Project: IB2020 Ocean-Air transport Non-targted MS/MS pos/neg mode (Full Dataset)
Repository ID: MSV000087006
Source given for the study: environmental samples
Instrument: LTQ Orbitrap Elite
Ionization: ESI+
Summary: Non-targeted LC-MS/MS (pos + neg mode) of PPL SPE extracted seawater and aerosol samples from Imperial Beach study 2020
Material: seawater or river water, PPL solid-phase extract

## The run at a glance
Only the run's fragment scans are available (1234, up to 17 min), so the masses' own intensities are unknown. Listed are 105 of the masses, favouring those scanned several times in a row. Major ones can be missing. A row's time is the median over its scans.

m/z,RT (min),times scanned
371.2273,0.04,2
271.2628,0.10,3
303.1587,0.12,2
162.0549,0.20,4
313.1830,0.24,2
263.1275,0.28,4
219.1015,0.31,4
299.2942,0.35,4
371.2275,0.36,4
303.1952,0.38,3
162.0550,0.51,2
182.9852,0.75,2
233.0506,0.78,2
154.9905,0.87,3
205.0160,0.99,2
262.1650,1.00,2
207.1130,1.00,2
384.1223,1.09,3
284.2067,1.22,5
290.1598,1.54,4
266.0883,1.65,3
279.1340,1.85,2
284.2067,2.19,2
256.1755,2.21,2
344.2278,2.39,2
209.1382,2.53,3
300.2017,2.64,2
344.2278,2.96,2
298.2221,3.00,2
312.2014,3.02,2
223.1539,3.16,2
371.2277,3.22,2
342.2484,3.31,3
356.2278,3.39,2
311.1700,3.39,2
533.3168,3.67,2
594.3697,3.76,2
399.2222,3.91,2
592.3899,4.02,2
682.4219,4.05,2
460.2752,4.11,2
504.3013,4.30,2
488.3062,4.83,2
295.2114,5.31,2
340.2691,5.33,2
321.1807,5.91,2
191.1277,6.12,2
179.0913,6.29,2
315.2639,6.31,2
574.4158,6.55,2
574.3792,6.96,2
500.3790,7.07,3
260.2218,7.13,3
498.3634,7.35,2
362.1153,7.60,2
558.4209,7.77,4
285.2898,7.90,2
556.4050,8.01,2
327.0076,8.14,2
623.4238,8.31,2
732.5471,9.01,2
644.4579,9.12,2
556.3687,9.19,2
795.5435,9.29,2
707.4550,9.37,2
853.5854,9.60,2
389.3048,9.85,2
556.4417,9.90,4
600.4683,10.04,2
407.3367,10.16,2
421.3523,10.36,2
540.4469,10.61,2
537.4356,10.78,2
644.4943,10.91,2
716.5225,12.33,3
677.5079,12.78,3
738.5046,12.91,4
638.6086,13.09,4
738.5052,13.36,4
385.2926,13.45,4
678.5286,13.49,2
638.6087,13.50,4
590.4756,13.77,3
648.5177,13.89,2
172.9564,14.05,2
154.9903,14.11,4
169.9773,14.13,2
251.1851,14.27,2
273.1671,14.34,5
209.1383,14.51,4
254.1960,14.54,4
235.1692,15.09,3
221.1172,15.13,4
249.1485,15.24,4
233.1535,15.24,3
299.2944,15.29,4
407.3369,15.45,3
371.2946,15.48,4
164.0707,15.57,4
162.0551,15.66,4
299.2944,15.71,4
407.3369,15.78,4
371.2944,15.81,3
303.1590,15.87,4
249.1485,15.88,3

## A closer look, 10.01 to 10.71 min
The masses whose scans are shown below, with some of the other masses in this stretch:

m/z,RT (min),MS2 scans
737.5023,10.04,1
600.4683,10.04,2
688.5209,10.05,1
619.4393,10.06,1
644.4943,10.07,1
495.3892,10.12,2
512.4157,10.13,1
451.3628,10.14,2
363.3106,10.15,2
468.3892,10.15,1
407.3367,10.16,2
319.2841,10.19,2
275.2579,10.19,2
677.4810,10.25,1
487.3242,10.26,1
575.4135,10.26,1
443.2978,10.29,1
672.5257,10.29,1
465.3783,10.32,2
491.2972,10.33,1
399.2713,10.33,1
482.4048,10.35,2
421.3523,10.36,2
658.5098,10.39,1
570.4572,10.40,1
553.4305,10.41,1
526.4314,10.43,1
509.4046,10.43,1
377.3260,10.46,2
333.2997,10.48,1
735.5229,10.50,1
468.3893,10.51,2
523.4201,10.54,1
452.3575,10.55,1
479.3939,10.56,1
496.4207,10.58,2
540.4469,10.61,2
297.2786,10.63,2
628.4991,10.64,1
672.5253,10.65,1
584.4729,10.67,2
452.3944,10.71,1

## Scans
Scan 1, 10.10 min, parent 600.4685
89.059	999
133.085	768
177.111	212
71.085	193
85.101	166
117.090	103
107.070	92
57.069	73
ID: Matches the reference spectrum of Polidocanol. Formula C30H62O10, ion [M+NH4]+, structure CCCCCCCCCCCCOCCOCCOCCOCCOCCOCCOCCOCCOCCO. The spectrum does not place double bonds or branches.
Assigned peaks: 57.069 C4H9+; 71.085 C5H11+; 85.101 C6H13+; 89.059 C4H9O2+; 107.070 C4H11O3+; 117.090 C6H13O2+; 177.111 C8H17O4+

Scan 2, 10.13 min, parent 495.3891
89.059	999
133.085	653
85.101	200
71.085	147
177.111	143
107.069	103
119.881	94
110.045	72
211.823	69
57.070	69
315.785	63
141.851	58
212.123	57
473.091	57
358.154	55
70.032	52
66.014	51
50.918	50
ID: Likely formula C26H54O8 ([M+H]+, ion C26H55O8+). (p = 0.94).
Ranked candidates for C26H54O8 [M+H]+: 50% Dodecylheptaglycol, CCCCCCCCCCCCOCCOCCOCCOCCOCCOCCOCCO; 50% not listed
Assigned peaks: 57.070 C4H9+; 71.085 C5H11+; 85.101 C6H13+; 89.059 C4H9O2+; 107.069 C4H11O3+; 177.111 C8H17O4+

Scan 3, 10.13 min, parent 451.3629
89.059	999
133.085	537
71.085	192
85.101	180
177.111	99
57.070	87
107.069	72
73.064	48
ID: Composition C24H51O7+; not identified further. (p = 1.00). Class: Organooxygen compounds.
Assigned peaks: 57.070 C4H9+; 71.085 C5H11+; 73.064 C4H9O+; 85.101 C6H13+; 107.069 C4H11O3+

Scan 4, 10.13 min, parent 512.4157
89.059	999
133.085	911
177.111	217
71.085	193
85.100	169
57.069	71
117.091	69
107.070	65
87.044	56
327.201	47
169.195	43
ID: Appears at about the same time as scan 2, and the two masses fit one molecule, C26H54O8, as [M+H]+ there and [M+NH4]+ here. [M+NH4]+ of C26H54O8; a weak lead is Dodecylheptaglycol, CCCCCCCCCCCCOCCOCCOCCOCCOCCOCCOCCO or something close to it. (p = 0.69).
Assigned peaks: 57.069 C4H9+; 71.085 C5H11+; 85.100 C6H13+; 87.044 C4H7O2+; 89.059 C4H9O2+; 107.070 C4H11O3+; 117.091 C6H13O2+; 169.195 C12H25+; 177.111 C8H17O4+; 327.201 C14H31O8+

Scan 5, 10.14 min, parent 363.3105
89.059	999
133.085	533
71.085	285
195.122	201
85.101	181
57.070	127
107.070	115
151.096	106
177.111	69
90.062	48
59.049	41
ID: C20H42O5, seen as [M+H]+. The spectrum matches 3,6,9,12-Tetraoxatetracosan-1-ol, CCCCCCCCCCCCOCCOCCOCCOCCO (MSI level 2). Branching and double-bond position are not determined by this spectrum.
Assigned peaks: 57.070 C4H9+; 71.085 C5H11+; 85.101 C6H13+; 107.070 C4H11O3+; 151.096 C6H15O4+; 195.122 C8H19O5+

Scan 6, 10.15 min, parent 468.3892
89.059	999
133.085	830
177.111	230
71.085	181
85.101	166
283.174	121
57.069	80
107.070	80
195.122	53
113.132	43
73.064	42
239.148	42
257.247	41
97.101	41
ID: [M+NH4]+ of C24H50O7; a weak lead is Hexaethylene glycol monododecyl ether, CCCCCCCCCCCCOCCOCCOCCOCCOCCOCCO or something close to it. (p = 0.56).
Assigned peaks: 57.069 C4H9+; 71.085 C5H11+; 73.064 C4H9O+; 85.101 C6H13+; 97.101 C7H13+; 107.070 C4H11O3+; 113.132 C8H17+; 195.122 C8H19O5+; 239.148 C10H23O6+; 283.174 C12H27O7+

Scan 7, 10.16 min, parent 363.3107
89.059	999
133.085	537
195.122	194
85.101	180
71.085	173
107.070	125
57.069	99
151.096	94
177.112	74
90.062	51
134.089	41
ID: [M+H]+ of C20H42O5; a weak lead is 3,6,9,12-Tetraoxatetracosan-1-ol, CCCCCCCCCCCCOCCOCCOCCOCCO or something close to it. (p = 0.66).
Assigned peaks: 57.069 C4H9+; 71.085 C5H11+; 85.101 C6H13+; 107.070 C4H11O3+; 151.096 C6H15O4+; 195.122 C8H19O5+

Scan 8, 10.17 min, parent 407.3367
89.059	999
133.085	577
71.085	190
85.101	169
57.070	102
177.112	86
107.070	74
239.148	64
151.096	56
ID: Level 2: Laureth-5 | C22H46O6 | [M+H]+ | C(CCCCCCCCCC)COCCOCCOCCOCCOCCO The spectrum does not place double bonds or branches.
Assigned peaks: 57.070 C4H9+; 71.085 C5H11+; 85.101 C6H13+; 151.096 C6H15O4+; 239.148 C10H23O6+

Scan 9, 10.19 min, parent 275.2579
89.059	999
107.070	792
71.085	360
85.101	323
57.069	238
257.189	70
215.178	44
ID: [M+H]+ of C16H34O3; probably 2-(2-dodecoxyethoxy)ethanol, CCCCCCCCCCCCOCCOCCO or a near isomer. (p = 0.75). Class: Organooxygen compounds.
Assigned peaks: 57.069 C4H9+; 71.085 C5H11+; 85.101 C6H13+; 107.070 C4H11O3+

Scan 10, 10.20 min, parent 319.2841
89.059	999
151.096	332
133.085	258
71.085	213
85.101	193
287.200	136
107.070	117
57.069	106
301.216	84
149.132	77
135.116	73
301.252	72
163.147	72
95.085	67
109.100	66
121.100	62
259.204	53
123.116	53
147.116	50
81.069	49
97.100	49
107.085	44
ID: Formula C18H38O4, ion [M+H]+. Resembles Triethylene Glycol Monododecyl Ether (CCCCCCCCCCCCOCCOCCOCCO) but not peak for peak; possibly an isomer. The spectrum does not place double bonds or branches.
Assigned peaks: 57.069 C4H9+; 71.085 C5H11+; 85.101 C6H13+; 97.100 C7H13+; 107.070 C4H11O3+; 151.096 C6H15O4+

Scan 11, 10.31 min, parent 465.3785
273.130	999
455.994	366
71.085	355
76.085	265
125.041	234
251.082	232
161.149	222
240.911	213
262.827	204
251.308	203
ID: Tentative composition C25H53O7+. This scan alone may not settle the call.

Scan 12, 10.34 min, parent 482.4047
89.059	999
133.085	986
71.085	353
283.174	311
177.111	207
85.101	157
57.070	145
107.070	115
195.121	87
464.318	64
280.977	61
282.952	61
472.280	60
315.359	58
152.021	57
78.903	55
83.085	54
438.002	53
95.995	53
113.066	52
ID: Likely formula C25H52O7 ([M+NH4]+, ion C25H56NO7+). (p = 0.88).
Ranked candidates for C25H52O7 [M+NH4]+: 28% CCCCCCCCCCCCCOCCOCCOCCOCCOCCOCCO; 6% CCCCCCCCCCCC(C)OCCOCCOCCOCCOCCOCCO (in silico); 66% not listed
Assigned peaks: 57.070 C4H9+; 71.085 C5H11+; 83.085 C6H11+; 85.101 C6H13+; 107.070 C4H11O3+; 195.121 C8H19O5+; 283.174 C12H27O7+

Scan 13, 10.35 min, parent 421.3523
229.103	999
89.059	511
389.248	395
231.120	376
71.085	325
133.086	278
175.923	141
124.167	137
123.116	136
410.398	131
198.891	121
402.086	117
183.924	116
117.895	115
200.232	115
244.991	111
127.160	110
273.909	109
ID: Composition C23H49O6+; not identified further. This scan alone may not settle the call.

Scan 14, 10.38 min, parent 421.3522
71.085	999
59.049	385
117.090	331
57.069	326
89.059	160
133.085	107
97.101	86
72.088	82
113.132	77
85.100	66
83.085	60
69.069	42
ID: Likely formula C23H48O6 ([M+H]+, ion C23H49O6+). (p = 0.98).
Ranked candidates for C23H48O6 [M+H]+: 8% CCCCCCCCOCC(C)OCC(C)OCC(C)OCC(C)OCC(C)O (in silico); 6% CCCCCCCCOC(C)COC(C)COC(C)COC(C)COC(C)CO; 6% CCCCC(CC)COCC(C)OCC(C)OCC(C)OCC(C)OCC(C)O (in silico); 3% CCCCC(CC)COC(C)COC(C)COC(C)COC(C)COC(C)CO; 77% not listed
Assigned peaks: 57.069 C4H9+; 59.049 C3H7O+; 69.069 C5H9+; 71.085 C5H11+; 83.085 C6H11+; 85.100 C6H13+; 97.101 C7H13+; 113.132 C8H17+; 117.090 C6H13O2+

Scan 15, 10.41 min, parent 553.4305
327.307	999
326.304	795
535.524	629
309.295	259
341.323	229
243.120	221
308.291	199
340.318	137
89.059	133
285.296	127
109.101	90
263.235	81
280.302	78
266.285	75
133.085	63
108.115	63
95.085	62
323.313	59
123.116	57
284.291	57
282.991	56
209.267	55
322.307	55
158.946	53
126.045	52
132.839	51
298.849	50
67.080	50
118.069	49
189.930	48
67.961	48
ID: Composition C29H61O9+; not identified further. This scan alone may not settle the call.

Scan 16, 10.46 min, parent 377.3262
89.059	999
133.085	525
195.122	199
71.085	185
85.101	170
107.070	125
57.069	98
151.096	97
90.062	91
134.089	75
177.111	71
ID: [M+H]+ of C21H44O5; a weak lead is 2-[2-[2-(2-tridecoxyethoxy)ethoxy]ethoxy]ethanol, CCCCCCCCCCCCCOCCOCCOCCOCCO or something close to it. (p = 0.58).
Assigned peaks: 57.069 C4H9+; 71.085 C5H11+; 85.101 C6H13+; 107.070 C4H11O3+; 151.096 C6H15O4+; 195.122 C8H19O5+

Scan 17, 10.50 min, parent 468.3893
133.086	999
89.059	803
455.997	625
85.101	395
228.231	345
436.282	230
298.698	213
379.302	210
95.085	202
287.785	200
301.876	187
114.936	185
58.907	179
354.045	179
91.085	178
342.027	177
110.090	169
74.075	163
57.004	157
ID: Tentative composition C24H54NO7+. (p = 0.59).
Assigned peaks: 85.101 C6H13+; 95.085 C7H11+; 228.231 C14H30NO+; 379.302 C20H43O6+

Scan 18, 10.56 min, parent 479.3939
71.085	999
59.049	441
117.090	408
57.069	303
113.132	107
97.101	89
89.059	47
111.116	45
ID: Composition C26H55O7+; not identified further. (p = 0.98).
Assigned peaks: 57.069 C4H9+; 59.049 C3H7O+; 71.085 C5H11+; 97.101 C7H13+; 111.116 C8H15+; 113.132 C8H17+; 117.090 C6H13O2+

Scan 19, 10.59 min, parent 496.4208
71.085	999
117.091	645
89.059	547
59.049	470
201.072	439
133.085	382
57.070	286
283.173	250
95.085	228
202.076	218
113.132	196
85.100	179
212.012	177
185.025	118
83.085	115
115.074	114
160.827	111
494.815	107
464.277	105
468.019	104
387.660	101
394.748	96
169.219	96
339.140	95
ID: [M+NH4]+ of C26H54O7; a weak lead is 3,6,9,12,15,18-Hexaoxadotriacontan-1-ol, CCCCCCCCCCCCCCOCCOCCOCCOCCOCCOCCO or something close to it. (p = 0.50).
Ranked candidates for C26H54O7 [M+NH4]+: 34% 3,6,9,12,15,18-Hexaoxadotriacontan-1-ol, CCCCCCCCCCCCCCOCCOCCOCCOCCOCCOCCO; 3% CCCCCCCCCCCCCOCC(C)OCCOCCOCCOCCOCCO (in silico); 3% CCCCCCCCCCCCC(C)OCCOCCOCCOCCOCCOCCO (in silico); 60% not listed
Assigned peaks: 57.070 C4H9+; 59.049 C3H7O+; 71.085 C5H11+; 83.085 C6H11+; 85.100 C6H13+; 95.085 C7H11+; 113.132 C8H17+; 115.074 C6H11O2+; 117.091 C6H13O2+; 283.173 C12H27O7+

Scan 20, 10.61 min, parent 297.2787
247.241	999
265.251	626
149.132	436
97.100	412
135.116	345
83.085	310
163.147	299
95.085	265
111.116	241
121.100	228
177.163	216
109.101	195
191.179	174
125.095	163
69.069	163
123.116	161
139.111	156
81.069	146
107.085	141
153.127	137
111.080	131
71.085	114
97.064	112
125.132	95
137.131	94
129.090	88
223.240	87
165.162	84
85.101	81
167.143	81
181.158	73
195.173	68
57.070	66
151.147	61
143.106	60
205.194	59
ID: Likely formula C19H36O2 ([M+H]+, ion C19H37O2+). (p = 0.84). Class: Fatty Acyls.
Assigned peaks: 57.070 C4H9+; 69.069 C5H9+; 71.085 C5H11+; 81.069 C6H9+; 83.085 C6H11+; 85.101 C6H13+; 95.085 C7H11+; 97.064 C6H9O+; 97.100 C7H13+; 107.085 C8H11+; 109.101 C8H13+; 111.080 C7H11O+; 111.116 C8H15+; 121.100 C9H13+; 123.116 C9H15+; 125.095 C8H13O+; 125.132 C9H17+; 129.090 C7H13O2+; 135.116 C10H15+; 137.131 C10H17+; 139.111 C9H15O+; 143.106 C8H15O2+; 149.132 C11H17+; 151.147 C11H19+; 153.127 C10H17O+; 163.147 C12H19+; 165.162 C12H21+; 167.143 C11H19O+; 181.158 C12H21O+; 195.173 C13H23O+; 223.240 C16H31+; 247.241 C18H31+; 265.251 C18H33O+

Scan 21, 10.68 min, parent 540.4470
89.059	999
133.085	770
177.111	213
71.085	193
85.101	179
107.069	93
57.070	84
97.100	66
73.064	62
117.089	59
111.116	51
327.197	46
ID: Likely formula C28H58O8 ([M+NH4]+, ion C28H62NO8+). (p = 0.99).
Ranked candidates for C28H58O8 [M+NH4]+: 53% CCCCCCCCCCCCCCOCCOCCOCCOCCOCCOCCOCCO; 47% not listed
Assigned peaks: 57.070 C4H9+; 71.085 C5H11+; 73.064 C4H9O+; 85.101 C6H13+; 97.100 C7H13+; 107.069 C4H11O3+; 111.116 C8H15+; 117.089 C6H13O2+

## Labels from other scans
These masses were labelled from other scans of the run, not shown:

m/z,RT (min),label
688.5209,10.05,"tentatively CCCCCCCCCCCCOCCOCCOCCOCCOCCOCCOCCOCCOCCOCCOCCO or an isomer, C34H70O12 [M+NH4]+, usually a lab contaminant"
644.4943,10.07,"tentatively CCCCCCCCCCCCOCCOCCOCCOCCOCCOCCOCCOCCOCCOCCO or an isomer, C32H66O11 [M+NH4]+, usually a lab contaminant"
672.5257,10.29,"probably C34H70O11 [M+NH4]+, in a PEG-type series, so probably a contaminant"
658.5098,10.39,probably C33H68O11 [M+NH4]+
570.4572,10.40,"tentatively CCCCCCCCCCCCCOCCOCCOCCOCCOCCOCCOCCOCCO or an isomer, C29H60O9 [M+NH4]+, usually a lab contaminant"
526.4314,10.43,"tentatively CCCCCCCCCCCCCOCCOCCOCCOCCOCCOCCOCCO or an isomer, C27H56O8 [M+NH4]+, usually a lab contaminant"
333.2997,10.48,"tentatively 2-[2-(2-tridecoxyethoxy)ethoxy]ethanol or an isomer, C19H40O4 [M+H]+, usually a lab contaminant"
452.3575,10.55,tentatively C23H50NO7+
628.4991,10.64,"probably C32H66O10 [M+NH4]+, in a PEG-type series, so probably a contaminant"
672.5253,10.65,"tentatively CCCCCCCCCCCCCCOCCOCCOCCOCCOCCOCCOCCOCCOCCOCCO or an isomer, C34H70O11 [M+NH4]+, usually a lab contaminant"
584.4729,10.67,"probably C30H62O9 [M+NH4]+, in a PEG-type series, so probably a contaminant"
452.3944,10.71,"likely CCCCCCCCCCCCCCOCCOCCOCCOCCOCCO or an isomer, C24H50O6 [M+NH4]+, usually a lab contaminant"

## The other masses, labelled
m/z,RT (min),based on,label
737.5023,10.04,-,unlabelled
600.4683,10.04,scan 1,"putatively Polidocanol or an isomer, C30H62O10 [M+NH4]+, usually a lab contaminant"
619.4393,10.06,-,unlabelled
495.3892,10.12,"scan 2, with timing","probably [M+H]+ of the molecule that gives 512.4157 (tentatively Dodecylheptaglycol or an isomer), usually a lab contaminant"
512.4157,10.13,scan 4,"tentatively Dodecylheptaglycol or an isomer, C26H54O8 [M+NH4]+, usually a lab contaminant"
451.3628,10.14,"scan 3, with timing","probably [M+H]+ of the molecule that gives 468.3892 (tentatively Hexaethylene glycol monododecyl ether or an isomer), usually a lab contaminant"
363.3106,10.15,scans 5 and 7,"putatively 3,6,9,12-Tetraoxatetracosan-1-ol or an isomer, C20H42O5 [M+H]+, usually a lab contaminant"
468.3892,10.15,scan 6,"tentatively Hexaethylene glycol monododecyl ether or an isomer, C24H50O7 [M+NH4]+, usually a lab contaminant"
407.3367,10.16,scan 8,"putatively Laureth-5 or an isomer, C22H46O6 [M+H]+, usually a lab contaminant"
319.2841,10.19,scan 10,"tentatively Triethylene Glycol Monododecyl Ether or an isomer, C18H38O4 [M+H]+, usually a lab contaminant"
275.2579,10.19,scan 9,"likely 2-(2-dodecoxyethoxy)ethanol or an isomer, C16H34O3 [M+H]+, usually a lab contaminant"
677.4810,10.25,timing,"probably [M+Na]+ of the molecule that gives 672.5257 (C34H70O11), in a PEG-type series, so probably a contaminant"
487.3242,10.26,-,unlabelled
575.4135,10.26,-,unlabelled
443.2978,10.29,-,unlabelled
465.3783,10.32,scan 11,"tentatively C25H53O7+, in a PEG-type series, so probably a contaminant"
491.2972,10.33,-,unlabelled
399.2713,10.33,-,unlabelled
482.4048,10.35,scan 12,probably C25H52O7 [M+NH4]+
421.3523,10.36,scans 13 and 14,"probably C23H48O6 [M+H]+, in a PEG-type series, so probably a contaminant"
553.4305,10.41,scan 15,"probably C29H61O9+, in a PEG-type series, so probably a contaminant"
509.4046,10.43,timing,"probably [M+H]+ of the molecule that gives 526.4314 (tentatively CCCCCCCCCCCCCOCCOCCOCCOCCOCCOCCOCCO or an isomer), usually a lab contaminant"
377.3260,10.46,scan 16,"tentatively 2-[2-[2-(2-tridecoxyethoxy)ethoxy]ethoxy]ethanol or an isomer, C21H44O5 [M+H]+, usually a lab contaminant"
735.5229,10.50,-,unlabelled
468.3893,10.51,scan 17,"tentatively C24H54NO7+, in a PEG-type series, so probably a contaminant"
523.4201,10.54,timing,"probably [M+H]+ of the molecule that gives 540.4469 (C28H58O8), in a PEG-type series, so probably a contaminant"
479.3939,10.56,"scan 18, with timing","probably [M+H]+ of the molecule that gives 496.4207 (tentatively 3,6,9,12,15,18-Hexaoxadotriacontan-1-ol or an isomer), usually a lab contaminant"
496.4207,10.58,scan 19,"tentatively 3,6,9,12,15,18-Hexaoxadotriacontan-1-ol or an isomer, C26H54O7 [M+NH4]+, usually a lab contaminant"
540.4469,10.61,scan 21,"probably C28H58O8 [M+NH4]+, in a PEG-type series, so probably a contaminant"
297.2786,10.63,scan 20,probably C19H36O2 [M+H]+

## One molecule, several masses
- At 10.13 min, 2 masses probably come from one molecule, tentatively Dodecylheptaglycol or an isomer (C26H54O8), usually a lab contaminant: 512.4157 [M+NH4]+ and 495.3892 [M+H]+.
- At 10.15 min, 2 masses probably come from one molecule, tentatively Hexaethylene glycol monododecyl ether or an isomer (C24H50O7), usually a lab contaminant: 468.3892 [M+NH4]+ and 451.3628 [M+H]+.
- At 10.29 min, 2 masses probably come from one molecule, C34H70O11, in a PEG-type series, so probably a contaminant: 672.5257 [M+NH4]+ and 677.4810 [M+Na]+.
- At 10.43 min, 2 masses probably come from one molecule, tentatively CCCCCCCCCCCCCOCCOCCOCCOCCOCCOCCOCCO or an isomer (C27H56O8), usually a lab contaminant: 526.4314 [M+NH4]+ and 509.4046 [M+H]+.
- At 10.58 min, 2 masses probably come from one molecule, tentatively 3,6,9,12,15,18-Hexaoxadotriacontan-1-ol or an isomer (C26H54O7), usually a lab contaminant: 496.4207 [M+NH4]+ and 479.3939 [M+H]+.
- At 10.61 min, 2 masses probably come from one molecule, C28H58O8, in a PEG-type series, so probably a contaminant: 540.4469 [M+NH4]+ and 523.4201 [M+H]+.